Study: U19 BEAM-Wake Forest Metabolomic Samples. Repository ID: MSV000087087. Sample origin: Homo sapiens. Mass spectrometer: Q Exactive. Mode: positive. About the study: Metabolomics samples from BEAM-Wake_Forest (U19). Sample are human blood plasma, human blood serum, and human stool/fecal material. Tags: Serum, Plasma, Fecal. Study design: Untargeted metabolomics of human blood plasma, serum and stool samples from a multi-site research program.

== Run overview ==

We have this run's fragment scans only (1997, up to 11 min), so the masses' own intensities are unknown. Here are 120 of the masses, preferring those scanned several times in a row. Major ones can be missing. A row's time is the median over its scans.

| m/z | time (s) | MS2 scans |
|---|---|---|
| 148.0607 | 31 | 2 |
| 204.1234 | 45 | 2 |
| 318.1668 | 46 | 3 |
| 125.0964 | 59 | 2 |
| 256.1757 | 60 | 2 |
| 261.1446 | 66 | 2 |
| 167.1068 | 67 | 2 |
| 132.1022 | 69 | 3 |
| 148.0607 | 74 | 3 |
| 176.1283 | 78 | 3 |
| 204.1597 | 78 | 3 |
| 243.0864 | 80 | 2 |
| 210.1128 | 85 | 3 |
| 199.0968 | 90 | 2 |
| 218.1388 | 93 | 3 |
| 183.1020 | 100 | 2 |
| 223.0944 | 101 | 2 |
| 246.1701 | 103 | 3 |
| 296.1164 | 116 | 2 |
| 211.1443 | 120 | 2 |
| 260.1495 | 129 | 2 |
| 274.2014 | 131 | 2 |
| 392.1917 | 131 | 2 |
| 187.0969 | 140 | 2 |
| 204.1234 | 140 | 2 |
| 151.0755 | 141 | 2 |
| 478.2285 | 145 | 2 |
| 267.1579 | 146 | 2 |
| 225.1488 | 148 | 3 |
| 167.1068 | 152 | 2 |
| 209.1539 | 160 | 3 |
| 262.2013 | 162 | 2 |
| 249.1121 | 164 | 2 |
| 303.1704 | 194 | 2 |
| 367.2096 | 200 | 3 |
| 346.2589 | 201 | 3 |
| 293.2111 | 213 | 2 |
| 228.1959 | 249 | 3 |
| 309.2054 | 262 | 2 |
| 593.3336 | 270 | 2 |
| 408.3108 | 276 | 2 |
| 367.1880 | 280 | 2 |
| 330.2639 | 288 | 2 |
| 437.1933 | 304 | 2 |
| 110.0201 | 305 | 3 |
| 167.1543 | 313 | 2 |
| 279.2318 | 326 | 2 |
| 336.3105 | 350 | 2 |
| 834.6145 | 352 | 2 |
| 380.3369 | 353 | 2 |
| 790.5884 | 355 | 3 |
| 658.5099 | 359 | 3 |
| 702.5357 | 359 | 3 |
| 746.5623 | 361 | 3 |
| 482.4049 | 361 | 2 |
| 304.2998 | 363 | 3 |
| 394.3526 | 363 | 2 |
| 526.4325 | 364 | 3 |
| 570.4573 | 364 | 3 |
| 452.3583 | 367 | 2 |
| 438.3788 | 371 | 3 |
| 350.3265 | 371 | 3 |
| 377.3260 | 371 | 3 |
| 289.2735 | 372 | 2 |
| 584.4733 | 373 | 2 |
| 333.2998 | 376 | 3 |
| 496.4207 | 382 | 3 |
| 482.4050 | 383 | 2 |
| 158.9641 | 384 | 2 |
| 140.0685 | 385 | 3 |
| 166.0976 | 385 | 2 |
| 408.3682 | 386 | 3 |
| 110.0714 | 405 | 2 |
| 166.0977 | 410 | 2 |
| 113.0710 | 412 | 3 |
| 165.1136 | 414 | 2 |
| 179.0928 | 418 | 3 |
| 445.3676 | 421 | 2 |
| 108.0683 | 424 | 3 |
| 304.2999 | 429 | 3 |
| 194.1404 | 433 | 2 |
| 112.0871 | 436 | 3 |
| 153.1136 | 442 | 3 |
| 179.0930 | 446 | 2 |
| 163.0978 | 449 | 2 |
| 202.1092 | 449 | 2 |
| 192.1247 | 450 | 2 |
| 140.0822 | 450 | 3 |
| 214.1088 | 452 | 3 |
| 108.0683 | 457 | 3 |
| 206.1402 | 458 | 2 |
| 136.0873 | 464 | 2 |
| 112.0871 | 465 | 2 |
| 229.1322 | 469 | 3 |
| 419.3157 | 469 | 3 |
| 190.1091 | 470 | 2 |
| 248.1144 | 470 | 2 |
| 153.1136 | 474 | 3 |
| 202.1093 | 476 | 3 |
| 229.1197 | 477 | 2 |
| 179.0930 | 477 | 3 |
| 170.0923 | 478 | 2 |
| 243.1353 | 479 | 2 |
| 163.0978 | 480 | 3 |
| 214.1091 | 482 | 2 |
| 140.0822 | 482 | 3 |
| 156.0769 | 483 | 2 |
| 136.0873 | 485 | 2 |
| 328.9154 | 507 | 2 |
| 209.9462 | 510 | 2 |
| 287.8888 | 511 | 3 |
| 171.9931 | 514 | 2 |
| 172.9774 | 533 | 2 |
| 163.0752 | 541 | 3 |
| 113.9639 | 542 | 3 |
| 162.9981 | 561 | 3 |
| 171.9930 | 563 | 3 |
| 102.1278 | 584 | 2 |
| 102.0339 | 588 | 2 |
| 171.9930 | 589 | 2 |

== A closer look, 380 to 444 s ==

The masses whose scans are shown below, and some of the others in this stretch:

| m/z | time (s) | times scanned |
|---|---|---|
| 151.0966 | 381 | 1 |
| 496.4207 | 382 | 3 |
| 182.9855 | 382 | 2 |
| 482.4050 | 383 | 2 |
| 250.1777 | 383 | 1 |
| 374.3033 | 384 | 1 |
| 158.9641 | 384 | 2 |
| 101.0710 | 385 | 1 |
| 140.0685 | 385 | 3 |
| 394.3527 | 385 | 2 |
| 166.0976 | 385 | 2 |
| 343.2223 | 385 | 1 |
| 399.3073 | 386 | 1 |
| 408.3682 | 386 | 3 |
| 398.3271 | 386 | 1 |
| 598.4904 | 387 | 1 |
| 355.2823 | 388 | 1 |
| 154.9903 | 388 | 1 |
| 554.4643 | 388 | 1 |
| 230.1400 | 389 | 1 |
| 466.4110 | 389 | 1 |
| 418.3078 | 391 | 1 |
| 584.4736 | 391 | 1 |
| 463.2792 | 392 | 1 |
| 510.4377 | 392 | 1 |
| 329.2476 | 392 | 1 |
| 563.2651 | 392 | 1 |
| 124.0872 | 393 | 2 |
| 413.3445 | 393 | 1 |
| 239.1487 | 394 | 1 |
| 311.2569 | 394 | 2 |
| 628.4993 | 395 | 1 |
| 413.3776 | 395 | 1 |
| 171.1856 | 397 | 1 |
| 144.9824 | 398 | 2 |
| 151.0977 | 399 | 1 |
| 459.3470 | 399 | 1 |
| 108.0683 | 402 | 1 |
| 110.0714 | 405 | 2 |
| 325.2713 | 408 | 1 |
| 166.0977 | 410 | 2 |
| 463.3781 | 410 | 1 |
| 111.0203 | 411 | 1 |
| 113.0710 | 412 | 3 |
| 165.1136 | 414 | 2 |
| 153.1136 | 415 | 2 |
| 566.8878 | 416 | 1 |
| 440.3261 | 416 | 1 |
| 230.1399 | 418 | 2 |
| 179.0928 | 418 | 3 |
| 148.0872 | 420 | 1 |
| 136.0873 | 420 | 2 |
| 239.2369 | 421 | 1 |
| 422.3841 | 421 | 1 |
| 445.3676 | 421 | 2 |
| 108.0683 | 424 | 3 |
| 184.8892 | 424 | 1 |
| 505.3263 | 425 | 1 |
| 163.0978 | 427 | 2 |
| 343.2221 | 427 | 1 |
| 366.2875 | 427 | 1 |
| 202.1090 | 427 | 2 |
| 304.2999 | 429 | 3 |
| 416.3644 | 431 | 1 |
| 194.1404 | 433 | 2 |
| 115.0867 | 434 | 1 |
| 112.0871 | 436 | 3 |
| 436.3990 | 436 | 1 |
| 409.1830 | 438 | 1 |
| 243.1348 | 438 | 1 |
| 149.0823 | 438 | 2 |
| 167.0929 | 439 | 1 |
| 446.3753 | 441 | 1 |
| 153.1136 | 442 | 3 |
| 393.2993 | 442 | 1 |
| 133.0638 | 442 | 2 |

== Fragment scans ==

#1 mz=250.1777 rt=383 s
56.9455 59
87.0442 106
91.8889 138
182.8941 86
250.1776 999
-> Composition C13H25NNaO2+; not identified further. This ion alone may not settle the call.

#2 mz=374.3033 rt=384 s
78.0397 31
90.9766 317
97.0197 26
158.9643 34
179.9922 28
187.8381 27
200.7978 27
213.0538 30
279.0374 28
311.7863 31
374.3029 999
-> Composition C22H41NNaO2+; not identified further. This ion alone may not settle the call.

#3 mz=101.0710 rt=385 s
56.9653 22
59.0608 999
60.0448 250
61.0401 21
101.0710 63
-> Likely formula C4H8N2O ([M+H]+, ion C4H9N2O+).
Candidates for C4H8N2O [M+H]+, with the chance of each: N-(1-aminoethenyl)acetamide, C=C(N)NC(C)=O 0.19; N-(methyliminomethyl)acetamide, CN=CNC(C)=O 0.07; something else 0.74
Assigned peaks: 101.0710: C4H9N2O+ precursor; 60.0448: C2H6NO+ (loss of C2H3N); 59.0608: C2H7N2+ (loss of C2H2O)

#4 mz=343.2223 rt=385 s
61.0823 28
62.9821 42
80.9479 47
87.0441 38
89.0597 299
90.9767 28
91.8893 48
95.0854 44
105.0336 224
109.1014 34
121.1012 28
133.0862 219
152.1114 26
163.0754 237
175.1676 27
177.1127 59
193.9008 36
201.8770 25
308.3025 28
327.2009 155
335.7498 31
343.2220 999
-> Fragments with one fitting formula: 133.0862 C6H13O3+, 121.1012 C9H13+, 109.1014 C8H13+, 95.0854 C7H11+, 89.0597 C4H9O2+, 87.0441 C4H7O2+. Tentative formulas, best first: C17H31N2O5+ 0.37. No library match.

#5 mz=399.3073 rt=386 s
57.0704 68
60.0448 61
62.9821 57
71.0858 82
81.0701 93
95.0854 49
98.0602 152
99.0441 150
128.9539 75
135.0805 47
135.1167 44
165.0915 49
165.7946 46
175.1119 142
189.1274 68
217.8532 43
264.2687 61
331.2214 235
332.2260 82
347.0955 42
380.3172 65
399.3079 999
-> Best ion formula, uncertain: C21H44NaO5+. This ion alone may not settle the call.

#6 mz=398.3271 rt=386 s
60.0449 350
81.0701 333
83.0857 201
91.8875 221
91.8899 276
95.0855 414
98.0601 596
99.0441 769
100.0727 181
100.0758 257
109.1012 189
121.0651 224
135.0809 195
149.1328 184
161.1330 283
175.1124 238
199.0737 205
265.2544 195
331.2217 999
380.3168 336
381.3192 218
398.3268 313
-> Best ion formula, uncertain: C23H44NO4+.
Assigned peaks: 398.3268: C23H44NO4+ precursor; 380.3168: C23H42NO3+ (loss of H2O); 175.1124: C12H15O+; 161.1330: C12H17+; 149.1328: C11H17+; 135.0809: C9H11O+; 121.0651: C8H9O+; 109.1012: C8H13+; 100.0758: C5H10NO+; 99.0441: C5H7O2+; 98.0601: C5H8NO+; 95.0855: C7H11+; 83.0857: C6H11+; 81.0701: C6H9+; 60.0449: C2H6NO+

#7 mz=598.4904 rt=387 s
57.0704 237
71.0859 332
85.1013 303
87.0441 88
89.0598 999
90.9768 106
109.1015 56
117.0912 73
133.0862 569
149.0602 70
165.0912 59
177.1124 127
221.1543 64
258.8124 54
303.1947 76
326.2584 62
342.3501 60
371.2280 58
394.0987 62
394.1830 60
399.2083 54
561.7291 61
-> [M+NH4]+ of C31H64O9; a weak lead is CCCCCCCCCCCCCCCOCCOCCOCCOCCOCCOCCOCCOCCO or something close to it. Likely class: Organooxygen compounds.
Assigned peaks: 371.2280: C16H35O9+; 221.1543: C14H21O2+; 165.0912: C10H13O2+; 149.0602: C9H9O2+; 117.0912: C6H13O2+; 109.1015: C8H13+; 87.0441: C4H7O2+; 85.1013: C6H13+; 71.0859: C5H11+; 57.0704: C4H9+

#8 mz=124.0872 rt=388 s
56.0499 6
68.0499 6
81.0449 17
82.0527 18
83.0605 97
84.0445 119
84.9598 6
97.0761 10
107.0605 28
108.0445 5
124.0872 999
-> Composition C6H10N3+; not identified further.
Assigned peaks: 124.0872: C6H10N3+ precursor; 107.0605: C6H7N2+ (loss of NH3); 97.0761: C5H9N2+ (loss of HCN); 83.0605: C4H7N2+ (loss of C2H3N); 81.0449: C4H5N2+ (loss of C2H5N); 68.0499: C4H6N+ (loss of C2H4N2); 56.0499: C3H6N+ (loss of C3H4N2)

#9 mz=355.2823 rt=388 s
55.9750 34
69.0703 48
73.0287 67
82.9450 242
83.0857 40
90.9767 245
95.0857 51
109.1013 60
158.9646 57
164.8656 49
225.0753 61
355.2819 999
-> Composition C19H40NaO4+; not identified further. This ion alone may not settle the call.

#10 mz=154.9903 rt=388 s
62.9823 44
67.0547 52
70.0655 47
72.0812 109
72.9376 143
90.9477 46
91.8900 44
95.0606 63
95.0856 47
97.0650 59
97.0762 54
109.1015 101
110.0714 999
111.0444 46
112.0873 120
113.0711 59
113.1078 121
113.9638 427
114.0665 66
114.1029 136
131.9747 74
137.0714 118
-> Reads as iron adduct ion (FeC4H7N2O+). This scan alone may not settle the call.

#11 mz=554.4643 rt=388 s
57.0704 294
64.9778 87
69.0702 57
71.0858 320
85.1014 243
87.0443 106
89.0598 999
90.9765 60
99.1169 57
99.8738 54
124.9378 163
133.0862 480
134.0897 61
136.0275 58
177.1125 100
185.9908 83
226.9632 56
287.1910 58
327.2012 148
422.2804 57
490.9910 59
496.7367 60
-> [M+NH4]+ of C29H60O8; a weak lead is CCCCCCCCCCCCCCCOCCOCCOCCOCCOCCOCCOCCO or something close to it.
Assigned peaks: 327.2012: C14H31O8+; 99.1169: C7H15+; 87.0443: C4H7O2+; 85.1014: C6H13+; 71.0858: C5H11+; 69.0702: C5H9+; 57.0704: C4H9+

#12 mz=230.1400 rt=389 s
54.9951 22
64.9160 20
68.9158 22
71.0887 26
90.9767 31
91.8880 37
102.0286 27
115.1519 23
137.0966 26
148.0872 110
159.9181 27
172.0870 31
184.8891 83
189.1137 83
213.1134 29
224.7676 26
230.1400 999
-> Best ion formula, uncertain: C12H16N5+.

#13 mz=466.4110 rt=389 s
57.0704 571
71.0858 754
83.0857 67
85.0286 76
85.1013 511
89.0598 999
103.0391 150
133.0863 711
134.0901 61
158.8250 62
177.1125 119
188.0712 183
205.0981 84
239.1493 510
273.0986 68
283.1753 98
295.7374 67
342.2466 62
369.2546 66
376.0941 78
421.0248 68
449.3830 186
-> [M+NH4]+ of C25H52O6; a weak lead is CCCCCCCCCCCCCCCOCCOCCOCCOCCOCCO or something close to it. Likely class: Organooxygen compounds.
Assigned peaks: 449.3830: C25H53O6+ (loss of NH3); 239.1493: C10H23O6+; 103.0391: C4H7O3+; 85.1013: C6H13+; 85.0286: C4H5O2+; 83.0857: C6H11+; 71.0858: C5H11+; 57.0704: C4H9+

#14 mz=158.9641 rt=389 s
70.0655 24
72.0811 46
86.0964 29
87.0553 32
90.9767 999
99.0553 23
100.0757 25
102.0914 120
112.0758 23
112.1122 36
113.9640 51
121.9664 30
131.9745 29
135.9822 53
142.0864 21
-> Reads as salt cluster ion. This scan alone may not settle the call.

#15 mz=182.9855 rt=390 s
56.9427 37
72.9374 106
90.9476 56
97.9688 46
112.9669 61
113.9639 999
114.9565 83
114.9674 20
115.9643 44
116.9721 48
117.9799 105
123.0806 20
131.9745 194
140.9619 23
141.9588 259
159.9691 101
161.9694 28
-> Reads as inorganic or metal-containing ion.

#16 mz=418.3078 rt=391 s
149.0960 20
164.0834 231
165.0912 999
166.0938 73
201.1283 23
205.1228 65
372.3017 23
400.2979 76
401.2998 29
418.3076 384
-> Best ion formula, uncertain: C24H45KNO2+. This ion alone may not settle the call.
Assigned peaks: 418.3076: C24H45KNO2+ precursor; 400.2979: C24H43KNO+ (loss of H2O); 165.0912: C10H13O2+; 164.0834: C8H15KN+

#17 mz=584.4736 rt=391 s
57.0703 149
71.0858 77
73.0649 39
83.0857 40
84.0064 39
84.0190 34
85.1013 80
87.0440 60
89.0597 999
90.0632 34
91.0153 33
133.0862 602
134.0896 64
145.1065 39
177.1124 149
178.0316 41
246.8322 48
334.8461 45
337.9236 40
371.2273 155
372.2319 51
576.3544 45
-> [M+NH4]+ of C30H62O9; a weak lead is CCCCCCCCCCCCCCOCCOCCOCCOCCOCCOCCOCCOCCO or something close to it. Likely class: Organooxygen compounds.
Assigned peaks: 371.2273: C16H35O9+; 177.1124: C8H17O4+; 133.0862: C6H13O3+; 89.0597: C4H9O2+; 87.0440: C4H7O2+; 85.1013: C6H13+; 71.0858: C5H11+; 57.0703: C4H9+

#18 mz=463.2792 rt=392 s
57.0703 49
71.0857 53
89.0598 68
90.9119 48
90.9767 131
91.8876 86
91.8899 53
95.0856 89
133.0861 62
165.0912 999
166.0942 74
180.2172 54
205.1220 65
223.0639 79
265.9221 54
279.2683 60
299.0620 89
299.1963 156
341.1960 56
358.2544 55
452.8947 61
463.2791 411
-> Fragments with one fitting formula: 133.0861 C6H13O3+, 95.0856 C7H11+, 89.0598 C4H9O2+, 71.0857 C5H11+. Formula: undetermined. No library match.

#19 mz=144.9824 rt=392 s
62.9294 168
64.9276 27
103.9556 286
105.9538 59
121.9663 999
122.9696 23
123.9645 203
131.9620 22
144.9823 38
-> Reads as inorganic or metal-containing ion.

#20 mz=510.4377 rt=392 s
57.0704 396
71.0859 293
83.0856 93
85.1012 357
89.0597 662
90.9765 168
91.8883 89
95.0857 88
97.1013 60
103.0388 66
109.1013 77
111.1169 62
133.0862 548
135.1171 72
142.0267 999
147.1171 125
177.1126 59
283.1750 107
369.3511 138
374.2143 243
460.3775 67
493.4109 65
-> Composition C27H60NO7+; not identified further. Likely class: Organooxygen compounds. This scan alone may not settle the call.
Assigned peaks: 493.4109: C27H57O7+ (loss of NH3); 283.1750: C12H27O7+; 147.1171: C11H15+; 135.1171: C10H15+; 111.1169: C8H15+; 109.1013: C8H13+; 103.0388: C4H7O3+; 97.1013: C7H13+; 95.0857: C7H11+; 85.1012: C6H13+; 83.0856: C6H11+; 71.0859: C5H11+; 57.0704: C4H9+

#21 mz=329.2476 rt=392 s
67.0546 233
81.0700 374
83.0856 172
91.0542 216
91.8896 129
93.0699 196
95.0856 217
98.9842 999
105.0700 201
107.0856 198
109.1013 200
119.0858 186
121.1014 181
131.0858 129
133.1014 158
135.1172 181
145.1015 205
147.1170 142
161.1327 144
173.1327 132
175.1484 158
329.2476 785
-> Composition C22H33O2+; not identified further. Likely class: Fatty Acyls.
Assigned peaks: 329.2476: C22H33O2+ precursor; 175.1484: C13H19+; 173.1327: C13H17+; 161.1327: C12H17+; 147.1170: C11H15+; 145.1015: C11H13+; 135.1172: C10H15+; 133.1014: C10H13+; 131.0858: C10H11+; 121.1014: C9H13+; 119.0858: C9H11+; 109.1013: C8H13+; 107.0856: C8H11+; 105.0700: C8H9+; 95.0856: C7H11+; 93.0699: C7H9+; 91.0542: C7H7+; 83.0856: C6H11+; 81.0700: C6H9+; 67.0546: C5H7+

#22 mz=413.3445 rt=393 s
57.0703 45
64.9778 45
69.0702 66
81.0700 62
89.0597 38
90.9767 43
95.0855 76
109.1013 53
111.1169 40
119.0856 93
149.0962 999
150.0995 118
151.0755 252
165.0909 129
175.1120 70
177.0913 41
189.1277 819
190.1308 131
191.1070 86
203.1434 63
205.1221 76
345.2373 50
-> Fragments with one fitting formula: 151.0755 C9H11O2+, 149.0962 C10H13O+, 119.0856 C9H11+, 109.1013 C8H13+, 95.0855 C7H11+, 81.0700 C6H9+, 69.0702 C5H9+. Formula: undetermined. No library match.

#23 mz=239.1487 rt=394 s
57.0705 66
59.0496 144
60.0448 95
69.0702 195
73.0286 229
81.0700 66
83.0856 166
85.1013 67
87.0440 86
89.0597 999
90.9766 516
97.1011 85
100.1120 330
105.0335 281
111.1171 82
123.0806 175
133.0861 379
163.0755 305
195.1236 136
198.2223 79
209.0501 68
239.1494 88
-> [M+H]+ of C10H22O6, probably pentaethylene glycol, OCCOCCOCCOCCOCCO. Likely class: Organooxygen compounds.
Candidates for C10H22O6 [M+H]+, with the chance of each: pentaethylene glycol, OCCOCCOCCOCCOCCO 0.83; something else 0.17
Assigned peaks: 239.1494: C10H23O6+ precursor; 195.1236: C8H19O5+ (loss of C2H4O); 133.0861: C6H13O3+; 123.0806: C8H11O+; 111.1171: C8H15+; 105.0335: C7H5O+; 97.1011: C7H13+; 89.0597: C4H9O2+; 87.0440: C4H7O2+; 85.1013: C6H13+; 83.0856: C6H11+; 81.0700: C6H9+; 73.0286: C3H5O2+; 69.0702: C5H9+; 59.0496: C3H7O+; 57.0705: C4H9+

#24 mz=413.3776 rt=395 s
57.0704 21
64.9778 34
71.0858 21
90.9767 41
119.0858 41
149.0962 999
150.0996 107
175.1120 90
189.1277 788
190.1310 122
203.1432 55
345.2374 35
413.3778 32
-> [M+H-H2O]+ of C29H50O2; a weak lead is alpha-Tocopherol, Cc1c(C)c2c(c(C)c1O)CCC(C)(CCCC(C)CCCC(C)CCCC(C)C)O2 or something close to it. Likely class: Prenol lipids.
Assigned peaks: 413.3778: C29H49O+ precursor; 203.1432: C14H19O+; 189.1277: C13H17O+; 175.1120: C12H15O+; 149.0962: C10H13O+; 119.0858: C9H11+

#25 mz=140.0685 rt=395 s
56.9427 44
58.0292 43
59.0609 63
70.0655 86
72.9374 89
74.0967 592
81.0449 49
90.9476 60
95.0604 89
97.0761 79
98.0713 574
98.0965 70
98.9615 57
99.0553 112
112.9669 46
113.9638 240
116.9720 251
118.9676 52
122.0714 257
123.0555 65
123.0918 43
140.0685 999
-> Fragments with one fitting formula: 99.0553 C4H7N2O+, 98.0713 C4H8N3+, 95.0604 C5H7N2+, 81.0449 C4H5N2+, 70.0655 C4H8N+, 59.0609 C2H7N2+, 58.0292 C2H4NO+. Formula: undetermined. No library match.

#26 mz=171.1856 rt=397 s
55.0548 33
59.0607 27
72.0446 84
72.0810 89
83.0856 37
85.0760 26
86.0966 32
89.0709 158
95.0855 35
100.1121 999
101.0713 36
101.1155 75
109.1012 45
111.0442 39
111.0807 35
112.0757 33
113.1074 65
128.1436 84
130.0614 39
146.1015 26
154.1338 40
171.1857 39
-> Likely formula C10H22N2 ([M+H]+, ion C10H23N2+).
Assigned peaks: 171.1857: C10H23N2+ precursor; 128.1436: C8H18N+ (loss of C2H5N); 113.1074: C6H13N2+ (loss of C4H10); 100.1121: C6H14N+ (loss of C4H9N); 72.0810: C4H10N+ (loss of C6H13N)

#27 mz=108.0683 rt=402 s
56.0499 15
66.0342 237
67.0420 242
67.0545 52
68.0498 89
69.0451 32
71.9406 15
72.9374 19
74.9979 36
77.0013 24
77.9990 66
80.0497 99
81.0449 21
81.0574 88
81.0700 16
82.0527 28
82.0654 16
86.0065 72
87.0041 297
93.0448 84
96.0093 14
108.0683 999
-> Neutral losses: HCN to 81.0574. Fragments with one fitting formula: 93.0448 C5H5N2+, 81.0449 C4H5N2+, 80.0497 C5H6N+, 69.0451 C3H5N2+, 68.0498 C4H6N+, 67.0545 C5H7+, 66.0342 C4H4N+. Formula: undetermined. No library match.

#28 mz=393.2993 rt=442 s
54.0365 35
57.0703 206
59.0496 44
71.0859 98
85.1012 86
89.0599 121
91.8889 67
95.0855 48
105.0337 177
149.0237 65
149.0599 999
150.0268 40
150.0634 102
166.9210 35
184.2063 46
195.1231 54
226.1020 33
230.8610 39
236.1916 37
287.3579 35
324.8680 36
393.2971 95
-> Tentative formulas, best first: C24H41O4+ 0.54. The first would be C24H40O4 as [M+H]+. If C24H41O4+: assigned product ions: 149.0599 C9H9O2+, 149.0237 C8H5O3+, 105.0337 C7H5O+, 95.0855 C7H11+, 85.1012 C6H13+, 71.0859 C5H11+, 59.0496 C3H7O+, 57.0703 C4H9+. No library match.

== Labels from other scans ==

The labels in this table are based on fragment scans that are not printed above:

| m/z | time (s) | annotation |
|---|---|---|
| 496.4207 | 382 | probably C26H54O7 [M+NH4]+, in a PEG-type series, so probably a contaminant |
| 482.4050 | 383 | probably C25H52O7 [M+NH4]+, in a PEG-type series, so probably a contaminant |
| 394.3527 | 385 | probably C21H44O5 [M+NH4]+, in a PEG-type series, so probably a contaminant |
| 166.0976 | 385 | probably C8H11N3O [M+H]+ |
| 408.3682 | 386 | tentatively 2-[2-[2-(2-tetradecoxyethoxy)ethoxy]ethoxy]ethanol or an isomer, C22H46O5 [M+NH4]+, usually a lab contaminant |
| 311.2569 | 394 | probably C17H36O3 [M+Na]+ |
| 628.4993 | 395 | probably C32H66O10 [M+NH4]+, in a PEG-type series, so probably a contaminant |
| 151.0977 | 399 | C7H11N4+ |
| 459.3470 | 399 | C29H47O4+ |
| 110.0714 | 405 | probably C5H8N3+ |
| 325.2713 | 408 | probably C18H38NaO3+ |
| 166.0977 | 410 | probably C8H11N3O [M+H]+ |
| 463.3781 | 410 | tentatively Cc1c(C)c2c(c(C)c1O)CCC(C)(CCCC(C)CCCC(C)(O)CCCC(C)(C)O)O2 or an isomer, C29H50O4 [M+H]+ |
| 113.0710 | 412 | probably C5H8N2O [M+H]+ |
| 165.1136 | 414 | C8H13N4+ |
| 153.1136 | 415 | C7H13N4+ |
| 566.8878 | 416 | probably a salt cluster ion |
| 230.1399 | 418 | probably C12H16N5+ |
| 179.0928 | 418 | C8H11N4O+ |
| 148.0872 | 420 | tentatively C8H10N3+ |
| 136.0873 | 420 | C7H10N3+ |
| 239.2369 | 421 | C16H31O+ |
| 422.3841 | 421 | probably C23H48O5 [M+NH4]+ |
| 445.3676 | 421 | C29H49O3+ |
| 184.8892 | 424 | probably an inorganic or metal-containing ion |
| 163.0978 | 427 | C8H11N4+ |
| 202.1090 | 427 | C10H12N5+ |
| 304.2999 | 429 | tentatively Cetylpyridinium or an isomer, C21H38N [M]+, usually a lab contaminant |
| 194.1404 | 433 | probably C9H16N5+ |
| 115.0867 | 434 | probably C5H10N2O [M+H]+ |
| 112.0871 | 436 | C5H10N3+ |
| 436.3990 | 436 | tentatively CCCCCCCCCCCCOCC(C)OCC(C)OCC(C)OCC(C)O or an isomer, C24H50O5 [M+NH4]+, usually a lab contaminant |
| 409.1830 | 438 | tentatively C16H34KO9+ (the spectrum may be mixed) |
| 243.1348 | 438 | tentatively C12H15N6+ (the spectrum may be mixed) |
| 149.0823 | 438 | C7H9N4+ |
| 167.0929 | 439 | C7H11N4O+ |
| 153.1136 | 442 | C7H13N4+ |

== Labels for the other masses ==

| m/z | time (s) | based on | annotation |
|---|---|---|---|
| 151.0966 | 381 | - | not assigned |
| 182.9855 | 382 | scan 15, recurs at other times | probably an inorganic or metal-containing ion (perhaps background, or a peak's tail) |
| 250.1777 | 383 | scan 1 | probably C13H25NNaO2+ |
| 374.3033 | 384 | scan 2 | probably C22H41NNaO2+ |
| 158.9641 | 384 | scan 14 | probably a salt cluster ion |
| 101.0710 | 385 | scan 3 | probably C4H8N2O [M+H]+ |
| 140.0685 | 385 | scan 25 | not assigned |
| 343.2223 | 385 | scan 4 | not assigned |
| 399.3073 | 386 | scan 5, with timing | probably [M+Na]+ of the molecule that gives 394.3527 (C21H44O5), in a PEG-type series, so probably a contaminant |
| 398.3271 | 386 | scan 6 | tentatively C23H44NO4+ |
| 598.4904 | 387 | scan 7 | tentatively CCCCCCCCCCCCCCCOCCOCCOCCOCCOCCOCCOCCOCCO or an isomer, C31H64O9 [M+NH4]+, usually a lab contaminant |
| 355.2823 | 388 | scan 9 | probably C19H40NaO4+ |
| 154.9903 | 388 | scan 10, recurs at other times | probably an iron adduct ion (perhaps background, or a peak's tail) |
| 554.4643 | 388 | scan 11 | tentatively CCCCCCCCCCCCCCCOCCOCCOCCOCCOCCOCCOCCO or an isomer, C29H60O8 [M+NH4]+, usually a lab contaminant |
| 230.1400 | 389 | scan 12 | tentatively C12H16N5+ |
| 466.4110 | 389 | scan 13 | tentatively CCCCCCCCCCCCCCCOCCOCCOCCOCCOCCO or an isomer, C25H52O6 [M+NH4]+, usually a lab contaminant |
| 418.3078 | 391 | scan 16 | tentatively C24H45KNO2+ |
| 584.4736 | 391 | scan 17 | tentatively CCCCCCCCCCCCCCOCCOCCOCCOCCOCCOCCOCCOCCO or an isomer, C30H62O9 [M+NH4]+, usually a lab contaminant |
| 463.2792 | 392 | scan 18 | not assigned |
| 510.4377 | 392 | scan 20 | probably C27H60NO7+, in a PEG-type series, so probably a contaminant |
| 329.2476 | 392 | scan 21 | C22H33O2+ |
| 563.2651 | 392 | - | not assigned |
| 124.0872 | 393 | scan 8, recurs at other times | C6H10N3+ (perhaps background, or a peak's tail) |
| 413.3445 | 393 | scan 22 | not assigned |
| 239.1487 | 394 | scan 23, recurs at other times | likely pentaethylene glycol, C10H22O6 [M+H]+, usually a lab contaminant (perhaps background, or a peak's tail) |
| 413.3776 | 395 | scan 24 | tentatively alpha-Tocopherol or an isomer, C29H50O2 [M+H-H2O]+ |
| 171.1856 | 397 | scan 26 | probably C10H22N2 [M+H]+ |
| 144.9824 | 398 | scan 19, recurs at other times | probably an inorganic or metal-containing ion (perhaps background, or a peak's tail) |
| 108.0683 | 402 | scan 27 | not assigned |
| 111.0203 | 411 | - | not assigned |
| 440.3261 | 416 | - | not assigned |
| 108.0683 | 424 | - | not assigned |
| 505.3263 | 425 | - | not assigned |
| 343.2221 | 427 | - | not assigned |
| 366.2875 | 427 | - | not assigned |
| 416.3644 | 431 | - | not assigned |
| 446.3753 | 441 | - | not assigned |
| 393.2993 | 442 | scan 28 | not assigned |
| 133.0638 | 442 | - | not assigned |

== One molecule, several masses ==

- At 385 s, 2 masses probably come from one molecule, C21H44O5, in a PEG-type series, so probably a contaminant: 394.3527 [M+NH4]+ and 399.3073 [M+Na]+.